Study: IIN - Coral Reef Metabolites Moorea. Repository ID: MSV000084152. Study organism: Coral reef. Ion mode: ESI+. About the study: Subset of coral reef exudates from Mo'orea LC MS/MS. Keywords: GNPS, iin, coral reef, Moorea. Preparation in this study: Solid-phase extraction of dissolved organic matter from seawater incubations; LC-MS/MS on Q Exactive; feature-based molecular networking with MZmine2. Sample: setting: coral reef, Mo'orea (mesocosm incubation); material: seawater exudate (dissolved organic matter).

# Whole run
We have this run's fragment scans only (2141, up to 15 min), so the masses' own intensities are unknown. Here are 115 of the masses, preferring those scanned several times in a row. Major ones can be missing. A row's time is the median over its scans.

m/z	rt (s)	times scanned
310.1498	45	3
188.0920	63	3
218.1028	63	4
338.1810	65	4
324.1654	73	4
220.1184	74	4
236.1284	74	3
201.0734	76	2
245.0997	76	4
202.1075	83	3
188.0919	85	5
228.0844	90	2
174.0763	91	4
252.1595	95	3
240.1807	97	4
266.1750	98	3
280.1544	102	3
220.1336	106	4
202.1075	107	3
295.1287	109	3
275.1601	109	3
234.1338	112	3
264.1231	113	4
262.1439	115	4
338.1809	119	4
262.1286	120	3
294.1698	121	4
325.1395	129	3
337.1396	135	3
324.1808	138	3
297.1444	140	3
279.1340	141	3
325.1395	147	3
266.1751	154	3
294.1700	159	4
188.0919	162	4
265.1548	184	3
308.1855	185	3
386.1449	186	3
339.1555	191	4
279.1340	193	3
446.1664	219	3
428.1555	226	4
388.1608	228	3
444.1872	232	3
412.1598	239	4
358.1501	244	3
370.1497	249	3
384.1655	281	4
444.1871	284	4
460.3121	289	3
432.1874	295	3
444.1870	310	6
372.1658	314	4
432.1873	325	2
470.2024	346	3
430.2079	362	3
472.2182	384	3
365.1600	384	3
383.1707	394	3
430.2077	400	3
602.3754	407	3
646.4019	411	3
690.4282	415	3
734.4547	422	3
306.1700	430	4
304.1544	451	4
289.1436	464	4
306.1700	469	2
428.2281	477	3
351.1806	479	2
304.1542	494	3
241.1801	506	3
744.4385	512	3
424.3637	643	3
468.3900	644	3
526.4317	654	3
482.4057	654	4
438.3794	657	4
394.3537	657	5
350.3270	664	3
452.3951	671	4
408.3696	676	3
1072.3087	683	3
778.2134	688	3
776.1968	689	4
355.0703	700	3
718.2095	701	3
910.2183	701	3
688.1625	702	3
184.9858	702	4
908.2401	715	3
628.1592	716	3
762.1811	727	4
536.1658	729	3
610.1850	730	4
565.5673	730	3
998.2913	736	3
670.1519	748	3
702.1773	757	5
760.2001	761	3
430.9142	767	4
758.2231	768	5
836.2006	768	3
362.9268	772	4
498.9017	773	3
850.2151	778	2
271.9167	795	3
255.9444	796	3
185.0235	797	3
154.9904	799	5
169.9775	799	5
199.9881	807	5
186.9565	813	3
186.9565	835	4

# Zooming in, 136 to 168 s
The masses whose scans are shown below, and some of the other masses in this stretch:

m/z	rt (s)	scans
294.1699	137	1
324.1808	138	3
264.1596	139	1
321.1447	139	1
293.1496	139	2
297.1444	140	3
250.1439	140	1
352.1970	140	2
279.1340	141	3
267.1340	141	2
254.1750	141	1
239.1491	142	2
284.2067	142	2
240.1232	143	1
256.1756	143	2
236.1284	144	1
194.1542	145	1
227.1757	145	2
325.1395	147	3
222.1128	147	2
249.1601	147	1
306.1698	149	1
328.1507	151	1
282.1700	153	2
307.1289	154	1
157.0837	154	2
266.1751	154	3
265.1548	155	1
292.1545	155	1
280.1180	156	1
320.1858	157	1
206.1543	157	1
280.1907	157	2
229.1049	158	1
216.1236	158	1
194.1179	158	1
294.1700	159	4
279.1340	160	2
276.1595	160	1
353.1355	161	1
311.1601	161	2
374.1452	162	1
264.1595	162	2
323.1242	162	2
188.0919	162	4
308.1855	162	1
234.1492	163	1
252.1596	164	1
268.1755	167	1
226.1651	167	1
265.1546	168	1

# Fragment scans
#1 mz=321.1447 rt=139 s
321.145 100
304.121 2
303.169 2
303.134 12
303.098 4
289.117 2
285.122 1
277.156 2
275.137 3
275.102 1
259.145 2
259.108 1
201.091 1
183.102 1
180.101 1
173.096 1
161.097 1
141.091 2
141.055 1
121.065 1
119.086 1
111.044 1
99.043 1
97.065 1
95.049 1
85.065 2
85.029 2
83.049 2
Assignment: Precursor loses H2O to 303.134, CO2 to 277.156, C2H6O to 275.102. Fragments with one fitting formula: 141.091 C8H13O2+, 141.055 C7H9O3+, 121.065 C8H9O+, 119.086 C9H11+, 111.044 C6H7O2+, 97.065 C6H9O+, 95.049 C6H7O+, 85.065 C5H9O+, 85.029 C4H5O2+, 83.049 C5H7O+.

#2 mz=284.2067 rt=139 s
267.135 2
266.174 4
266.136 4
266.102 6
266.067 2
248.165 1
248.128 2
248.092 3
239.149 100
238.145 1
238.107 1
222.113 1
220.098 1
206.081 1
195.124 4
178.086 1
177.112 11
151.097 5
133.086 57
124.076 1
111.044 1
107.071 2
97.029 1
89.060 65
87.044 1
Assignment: [M+NH4]+ of C12H26O6; best candidate, uncertain: 3,6,9,12,15-Pentaoxaheptadecan-1-ol, CCOCCOCCOCCOCCOCCO. Likely class: Organooxygen compounds.
Candidates for C12H26O6 [M+NH4]+, with the chance of each:
- 54% 3,6,9,12,15-Pentaoxaheptadecan-1-ol, CCOCCOCCOCCOCCOCCO
- 46% other
Assigned peaks:
- 89.060 = C4H9O2+
- 133.086 = C6H13O3+
- 151.097 = C6H15O4+
- 239.149 = C10H23O6+

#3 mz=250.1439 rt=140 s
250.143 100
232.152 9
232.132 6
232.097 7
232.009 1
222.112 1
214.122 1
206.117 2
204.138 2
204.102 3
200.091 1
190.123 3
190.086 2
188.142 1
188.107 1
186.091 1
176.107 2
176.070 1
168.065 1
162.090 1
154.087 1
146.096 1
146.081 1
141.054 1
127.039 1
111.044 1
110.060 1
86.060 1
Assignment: The ion is C14H20NO3+.
Assigned peaks:
- 86.060 = C4H8NO+
- 110.060 = C6H8NO+
- 111.044 = C6H7O2+
- 127.039 = C6H7O3+
- 141.054 = C7H9O3+
- 146.081 = C6H12NO3+
- 146.096 = C10H12N+
- 154.087 = C8H12NO2+
- 168.065 = C8H10NO3+
- 176.070 = C10H10NO2+
- 176.107 = C11H14NO+
- 186.091 = C12H12NO+
- 188.107 = C12H14NO+
- 190.086 = C11H12NO2+
- 190.123 = C12H16NO+
- 204.102 = C12H14NO2+
- 204.138 = C13H18NO+
- 206.117 = C12H16NO2+
- 214.122 = C14H16NO+
- 222.112 = C12H16NO3+
- 250.143 = C14H20NO3+ precursor

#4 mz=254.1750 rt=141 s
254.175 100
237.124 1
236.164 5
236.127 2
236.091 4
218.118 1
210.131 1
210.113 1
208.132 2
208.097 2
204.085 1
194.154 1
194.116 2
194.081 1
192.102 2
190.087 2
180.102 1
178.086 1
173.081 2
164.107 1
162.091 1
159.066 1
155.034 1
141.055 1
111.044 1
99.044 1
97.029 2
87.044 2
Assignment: Ion formula probably C14H24NO3+.

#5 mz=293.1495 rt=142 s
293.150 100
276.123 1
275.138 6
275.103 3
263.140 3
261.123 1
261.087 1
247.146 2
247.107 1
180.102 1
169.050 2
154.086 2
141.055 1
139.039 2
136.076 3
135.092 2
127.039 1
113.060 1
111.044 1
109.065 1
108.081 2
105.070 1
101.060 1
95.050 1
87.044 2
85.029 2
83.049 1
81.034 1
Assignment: The ion is C15H21N2O4+.
Assigned peaks:
- 81.034 = C5H5O+
- 83.049 = C5H7O+
- 85.029 = C4H5O2+
- 87.044 = C4H7O2+
- 95.050 = C6H7O+
- 101.060 = C5H9O2+
- 105.070 = C8H9+
- 108.081 = C7H10N+
- 109.065 = C7H9O+
- 111.044 = C6H7O2+
- 113.060 = C6H9O2+
- 127.039 = C6H7O3+
- 135.092 = C8H11N2+
- 136.076 = C8H10NO+
- 139.039 = C7H7O3+
- 141.055 = C7H9O3+
- 154.086 = C8H12NO2+
- 169.050 = C8H9O4+
- 180.102 = C10H14NO2+
- 247.107 = C13H15N2O3+
- 263.140 = C14H19N2O3+
- 276.123 = C15H18NO4+
- 293.150 = C15H21N2O4+ precursor

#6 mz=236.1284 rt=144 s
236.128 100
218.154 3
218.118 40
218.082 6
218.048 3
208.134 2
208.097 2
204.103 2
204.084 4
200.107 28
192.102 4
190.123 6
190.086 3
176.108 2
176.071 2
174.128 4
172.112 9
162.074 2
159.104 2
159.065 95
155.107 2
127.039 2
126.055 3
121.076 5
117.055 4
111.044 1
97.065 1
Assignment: The ion is C13H18NO3+.

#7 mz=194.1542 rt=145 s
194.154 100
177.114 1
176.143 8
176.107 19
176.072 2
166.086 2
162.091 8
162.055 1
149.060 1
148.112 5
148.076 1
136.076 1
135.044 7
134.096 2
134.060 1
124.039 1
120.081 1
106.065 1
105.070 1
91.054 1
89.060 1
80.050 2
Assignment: C12H20NO+; most likely C12H19NO as [M+H]+. No structure assigned.

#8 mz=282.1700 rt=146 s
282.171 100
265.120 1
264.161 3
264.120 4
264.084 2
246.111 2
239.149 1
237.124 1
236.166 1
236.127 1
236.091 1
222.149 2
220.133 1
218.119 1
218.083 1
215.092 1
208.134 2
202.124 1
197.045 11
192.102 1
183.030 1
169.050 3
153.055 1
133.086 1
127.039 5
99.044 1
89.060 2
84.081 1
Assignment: C15H24NO4+; most likely C15H23NO4 as [M+H]+. No structure assigned.

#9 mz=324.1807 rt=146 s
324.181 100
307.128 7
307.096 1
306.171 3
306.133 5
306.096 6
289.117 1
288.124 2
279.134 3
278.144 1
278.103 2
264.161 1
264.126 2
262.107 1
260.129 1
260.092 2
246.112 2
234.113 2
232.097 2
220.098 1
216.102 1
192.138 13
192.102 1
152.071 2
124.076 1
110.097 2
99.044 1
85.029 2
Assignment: Ion formula probably C17H26NO5+. This ion alone may not settle the call.

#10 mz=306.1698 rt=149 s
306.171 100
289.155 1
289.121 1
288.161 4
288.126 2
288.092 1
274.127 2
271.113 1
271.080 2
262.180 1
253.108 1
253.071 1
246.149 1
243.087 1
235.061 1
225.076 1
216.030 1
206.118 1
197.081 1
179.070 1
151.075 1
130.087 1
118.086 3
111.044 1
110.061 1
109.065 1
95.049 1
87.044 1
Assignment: Ion formula probably C17H24NO4+. A better scan would help confirm this.

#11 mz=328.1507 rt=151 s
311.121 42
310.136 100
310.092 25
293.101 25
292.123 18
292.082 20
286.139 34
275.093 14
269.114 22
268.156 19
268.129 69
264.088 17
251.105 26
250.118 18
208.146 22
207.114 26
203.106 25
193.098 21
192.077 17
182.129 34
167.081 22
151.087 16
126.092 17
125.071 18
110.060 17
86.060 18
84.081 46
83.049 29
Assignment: Precursor loses C2H2O to 286.139, C2H4O2 to 268.129, C8H13NO5 to 125.071. Fragments with one fitting formula: 167.081 C8H11N2O2+, 151.087 C8H11N2O+, 126.092 C7H12NO+, 125.071 C6H9N2O+, 110.060 C6H8NO+, 86.060 C4H8NO+, 84.081 C5H10N+, 83.049 C5H7O+. Often a marker: 84.081 (lysine or pipecolate immonium); isomers are possible.

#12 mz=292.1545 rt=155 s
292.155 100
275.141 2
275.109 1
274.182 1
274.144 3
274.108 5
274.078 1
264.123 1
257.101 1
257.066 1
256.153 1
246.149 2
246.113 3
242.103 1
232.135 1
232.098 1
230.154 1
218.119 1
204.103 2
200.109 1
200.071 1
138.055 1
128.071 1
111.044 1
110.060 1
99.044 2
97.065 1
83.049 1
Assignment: C16H22NO4+; most likely C16H21NO4 as [M+H]+. No structure assigned.
Candidates for C16H21NO4 [M+H]+, with the chance of each:
- 19% 4-cyano-4-(3,4-dimethoxyphenyl)-5-methylhexanoic acid, COc1ccc(C(C#N)(CCC(=O)O)C(C)C)cc1OC
- 4% CCN(CC)c1ccc2c(c1)OC(=O)C(CC(=O)O)C2C
- 77% other
Assigned peaks:
- 83.049 = C5H7O+
- 97.065 = C6H9O+
- 99.044 = C5H7O2+
- 110.060 = C6H8NO+
- 111.044 = C6H7O2+
- 128.071 = C6H10NO2+
- 138.055 = C7H8NO2+
- 204.103 = C12H14NO2+
- 230.154 = C15H20NO+
- 232.098 = C13H14NO3+
- 246.113 = C14H16NO3+
- 246.149 = C15H20NO2+
- 264.123 = C14H18NO4+
- 274.144 = C16H20NO3+
- 292.155 = C16H22NO4+ precursor

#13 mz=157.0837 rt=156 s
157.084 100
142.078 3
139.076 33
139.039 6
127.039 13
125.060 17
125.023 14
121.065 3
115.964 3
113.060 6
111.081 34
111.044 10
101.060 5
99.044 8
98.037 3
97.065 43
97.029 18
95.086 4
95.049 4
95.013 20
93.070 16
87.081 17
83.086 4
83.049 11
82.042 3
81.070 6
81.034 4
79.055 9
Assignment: Ion formula probably C6H14NaO3+. This ion alone may not settle the call.

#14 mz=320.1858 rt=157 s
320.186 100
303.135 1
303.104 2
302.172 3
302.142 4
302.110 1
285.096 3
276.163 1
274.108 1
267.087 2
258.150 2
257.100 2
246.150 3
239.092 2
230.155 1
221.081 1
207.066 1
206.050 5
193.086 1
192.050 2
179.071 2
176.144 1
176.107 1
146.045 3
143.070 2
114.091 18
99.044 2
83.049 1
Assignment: Ion formula probably C18H26NO4+.
Assigned peaks:
- 83.049 = C5H7O+
- 99.044 = C5H7O2+
- 114.091 = C6H12NO+
- 143.070 = C7H11O3+
- 146.045 = C5H8NO4+
- 176.107 = C11H14NO+
- 176.144 = C12H18N+
- 179.071 = C10H11O3+
- 193.086 = C11H13O3+
- 207.066 = C11H11O4+
- 221.081 = C12H13O4+
- 230.155 = C15H20NO+
- 246.150 = C15H20NO2+
- 258.150 = C16H20NO2+
- 320.186 = C18H26NO4+ precursor

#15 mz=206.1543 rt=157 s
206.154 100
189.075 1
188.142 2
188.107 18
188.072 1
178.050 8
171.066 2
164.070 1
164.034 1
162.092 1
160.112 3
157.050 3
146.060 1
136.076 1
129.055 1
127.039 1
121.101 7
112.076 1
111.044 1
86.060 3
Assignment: Ion formula probably C13H20NO+.

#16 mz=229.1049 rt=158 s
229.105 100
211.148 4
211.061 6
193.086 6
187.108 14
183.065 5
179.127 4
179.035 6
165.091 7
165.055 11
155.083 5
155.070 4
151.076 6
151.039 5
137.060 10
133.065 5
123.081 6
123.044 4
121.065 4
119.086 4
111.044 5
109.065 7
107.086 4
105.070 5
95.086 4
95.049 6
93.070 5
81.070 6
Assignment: Ion formula probably C9H18NaO5+. A better scan would help confirm this.

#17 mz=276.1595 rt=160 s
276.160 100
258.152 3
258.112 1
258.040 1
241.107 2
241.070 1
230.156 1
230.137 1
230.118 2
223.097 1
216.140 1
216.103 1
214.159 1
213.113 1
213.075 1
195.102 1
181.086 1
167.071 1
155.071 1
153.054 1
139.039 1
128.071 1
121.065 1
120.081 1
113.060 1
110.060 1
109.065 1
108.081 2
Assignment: C16H22NO3+; most likely C16H21NO3 as [M+H]+. No structure assigned.
Candidates for C16H21NO3 [M+H]+, with the chance of each:
- 15% Annotine, CC12CC34C5CCCN3CC=CC4(O)C1CC5OC2=O
- 85% other
Assigned peaks:
- 108.081 = C7H10N+
- 109.065 = C7H9O+
- 110.060 = C6H8NO+
- 113.060 = C6H9O2+
- 120.081 = C8H10N+
- 121.065 = C8H9O+
- 128.071 = C6H10NO2+
- 139.039 = C7H7O3+
- 153.054 = C8H9O3+
- 155.071 = C8H11O3+
- 167.071 = C9H11O3+
- 181.086 = C10H13O3+
- 195.102 = C11H15O3+
- 214.159 = C15H20N+
- 216.103 = C13H14NO2+
- 230.118 = C14H16NO2+
- 276.160 = C16H22NO3+ precursor

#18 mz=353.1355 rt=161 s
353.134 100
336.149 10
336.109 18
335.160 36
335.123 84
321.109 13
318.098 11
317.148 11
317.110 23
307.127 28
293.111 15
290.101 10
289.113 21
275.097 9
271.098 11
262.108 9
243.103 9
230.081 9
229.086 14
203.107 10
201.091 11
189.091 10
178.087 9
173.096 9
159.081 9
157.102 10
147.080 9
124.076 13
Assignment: Ion formula probably C16H21N2O7+.

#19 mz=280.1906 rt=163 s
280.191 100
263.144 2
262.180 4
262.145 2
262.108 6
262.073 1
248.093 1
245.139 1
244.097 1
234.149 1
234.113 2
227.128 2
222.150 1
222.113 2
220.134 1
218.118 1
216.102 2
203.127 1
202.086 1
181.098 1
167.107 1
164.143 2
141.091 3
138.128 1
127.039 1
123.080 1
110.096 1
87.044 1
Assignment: Ion formula probably C16H26NO3+.

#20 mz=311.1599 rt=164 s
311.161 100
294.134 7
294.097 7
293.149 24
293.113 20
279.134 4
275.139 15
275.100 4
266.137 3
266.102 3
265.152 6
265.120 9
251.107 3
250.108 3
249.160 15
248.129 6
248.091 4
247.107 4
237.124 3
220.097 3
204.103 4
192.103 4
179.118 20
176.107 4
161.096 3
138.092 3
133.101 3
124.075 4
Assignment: Ion formula probably C15H23N2O5+.
Assigned peaks:
- 124.075 = C7H10NO+
- 133.101 = C10H13+
- 138.092 = C8H12NO+
- 161.096 = C11H13O+
- 176.107 = C11H14NO+
- 179.118 = C10H15N2O+
- 192.103 = C11H14NO2+
- 204.103 = C12H14NO2+
- 220.097 = C12H14NO3+
- 237.124 = C12H17N2O3+
- 248.091 = C13H14NO4+
- 248.129 = C14H18NO3+
- 249.160 = C14H21N2O2+
- 250.108 = C13H16NO4+
- 266.102 = C13H16NO5+
- 275.139 = C15H19N2O3+
- 279.134 = C14H19N2O4+
- 293.149 = C15H21N2O4+
- 294.134 = C15H20NO5+
- 311.161 = C15H23N2O5+ precursor

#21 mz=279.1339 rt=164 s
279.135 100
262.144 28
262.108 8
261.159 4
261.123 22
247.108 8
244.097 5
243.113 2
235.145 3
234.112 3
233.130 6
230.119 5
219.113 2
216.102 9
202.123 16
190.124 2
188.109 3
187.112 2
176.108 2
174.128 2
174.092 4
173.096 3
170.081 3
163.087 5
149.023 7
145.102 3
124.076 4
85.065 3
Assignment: Ion formula probably C14H19N2O4+. A better scan would help confirm this.
Assigned peaks:
- 85.065 = C5H9O+
- 124.076 = C7H10NO+
- 145.102 = C11H13+
- 149.023 = C8H5O3+
- 163.087 = C9H11N2O+
- 170.081 = C8H12NO3+
- 173.096 = C12H13O+
- 174.092 = C11H12NO+
- 174.128 = C12H16N+
- 176.108 = C11H14NO+
- 187.112 = C13H15O+
- 190.124 = C12H16NO+
- 202.123 = C13H16NO+
- 216.102 = C13H14NO2+
- 219.113 = C12H15N2O2+
- 235.145 = C13H19N2O2+
- 243.113 = C14H15N2O2+
- 244.097 = C14H14NO3+
- 247.108 = C13H15N2O3+
- 261.123 = C14H17N2O3+
- 262.108 = C14H16NO4+
- 279.135 = C14H19N2O4+ precursor

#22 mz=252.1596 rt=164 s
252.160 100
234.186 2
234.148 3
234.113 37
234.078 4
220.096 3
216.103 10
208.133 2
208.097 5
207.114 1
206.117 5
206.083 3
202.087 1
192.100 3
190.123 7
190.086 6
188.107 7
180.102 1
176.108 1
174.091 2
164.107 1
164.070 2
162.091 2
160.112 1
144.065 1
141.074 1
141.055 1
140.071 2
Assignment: Ion formula probably C14H22NO3+.

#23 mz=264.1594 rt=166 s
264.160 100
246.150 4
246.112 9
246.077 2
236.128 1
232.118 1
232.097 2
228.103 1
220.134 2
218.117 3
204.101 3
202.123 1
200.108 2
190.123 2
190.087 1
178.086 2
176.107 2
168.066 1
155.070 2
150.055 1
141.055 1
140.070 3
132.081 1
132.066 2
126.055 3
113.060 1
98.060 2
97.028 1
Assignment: Ion formula probably C15H22NO3+.
Assigned peaks:
- 97.028 = C5H5O2+
- 98.060 = C5H8NO+
- 113.060 = C6H9O2+
- 126.055 = C6H8NO2+
- 132.066 = C5H10NO3+
- 132.081 = C9H10N+
- 140.070 = C7H10NO2+
- 141.055 = C7H9O3+
- 150.055 = C8H8NO2+
- 155.070 = C8H11O3+
- 168.066 = C8H10NO3+
- 176.107 = C11H14NO+
- 178.086 = C10H12NO2+
- 190.087 = C11H12NO2+
- 190.123 = C12H16NO+
- 200.108 = C13H14NO+
- 202.123 = C13H16NO+
- 204.101 = C12H14NO2+
- 218.117 = C13H16NO2+
- 220.134 = C13H18NO2+
- 236.128 = C13H18NO3+
- 264.160 = C15H22NO3+ precursor

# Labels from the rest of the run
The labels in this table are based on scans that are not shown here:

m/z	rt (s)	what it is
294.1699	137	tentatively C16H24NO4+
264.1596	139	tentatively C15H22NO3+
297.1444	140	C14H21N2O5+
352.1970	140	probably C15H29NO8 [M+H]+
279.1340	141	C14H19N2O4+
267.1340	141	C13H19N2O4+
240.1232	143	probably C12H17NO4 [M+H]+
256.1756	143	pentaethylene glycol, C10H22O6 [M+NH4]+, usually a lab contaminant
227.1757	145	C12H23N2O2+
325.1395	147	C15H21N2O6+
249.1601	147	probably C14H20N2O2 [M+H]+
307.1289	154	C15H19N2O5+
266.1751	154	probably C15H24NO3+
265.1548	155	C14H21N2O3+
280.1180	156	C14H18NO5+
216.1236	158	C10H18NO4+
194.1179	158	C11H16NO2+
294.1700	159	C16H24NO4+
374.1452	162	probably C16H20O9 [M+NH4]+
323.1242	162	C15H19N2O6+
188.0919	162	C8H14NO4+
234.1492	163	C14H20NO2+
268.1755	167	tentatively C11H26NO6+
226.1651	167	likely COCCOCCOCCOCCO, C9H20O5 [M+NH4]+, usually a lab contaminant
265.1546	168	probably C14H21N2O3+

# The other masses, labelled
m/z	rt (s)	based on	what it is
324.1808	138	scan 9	tentatively C17H26NO5+
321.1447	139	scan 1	unlabelled
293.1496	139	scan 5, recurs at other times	C15H21N2O4+ (perhaps background, or a peak's tail)
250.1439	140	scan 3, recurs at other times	C14H20NO3+ (perhaps background, or a peak's tail)
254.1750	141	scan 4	tentatively C14H24NO3+
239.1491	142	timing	probably [M+H]+ of the molecule that gives 256.1756 (pentaethylene glycol), usually a lab contaminant
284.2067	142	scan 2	tentatively 3,6,9,12,15-Pentaoxaheptadecan-1-ol, C12H26O6 [M+NH4]+, usually a lab contaminant
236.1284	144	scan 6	probably C13H18NO3+
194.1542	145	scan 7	probably C12H19NO [M+H]+
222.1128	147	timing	probably [M+H-H2O]+ of the molecule that gives 240.1232 (C12H17NO4)
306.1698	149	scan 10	tentatively C17H24NO4+
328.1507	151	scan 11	unlabelled
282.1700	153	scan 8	probably C15H23NO4 [M+H]+
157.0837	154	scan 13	tentatively C6H14NaO3+
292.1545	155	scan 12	probably C16H21NO4 [M+H]+
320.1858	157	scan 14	tentatively C18H26NO4+
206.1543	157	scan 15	tentatively C13H20NO+
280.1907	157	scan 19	tentatively C16H26NO3+
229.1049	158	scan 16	tentatively C9H18NaO5+
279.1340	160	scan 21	tentatively C14H19N2O4+
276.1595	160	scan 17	probably C16H21NO3 [M+H]+
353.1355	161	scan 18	tentatively C16H21N2O7+
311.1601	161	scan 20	tentatively C15H23N2O5+
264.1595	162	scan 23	tentatively C15H22NO3+
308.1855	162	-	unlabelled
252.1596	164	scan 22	tentatively C14H22NO3+

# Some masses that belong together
- At 143 s, 2 masses probably come from one molecule, C12H17NO4: 240.1232 [M+H]+ and 222.1128 [M+H-H2O]+.
- At 143 s, 2 masses probably come from one molecule, pentaethylene glycol (C10H22O6), usually a lab contaminant: 256.1756 [M+NH4]+ and 239.1491 [M+H]+.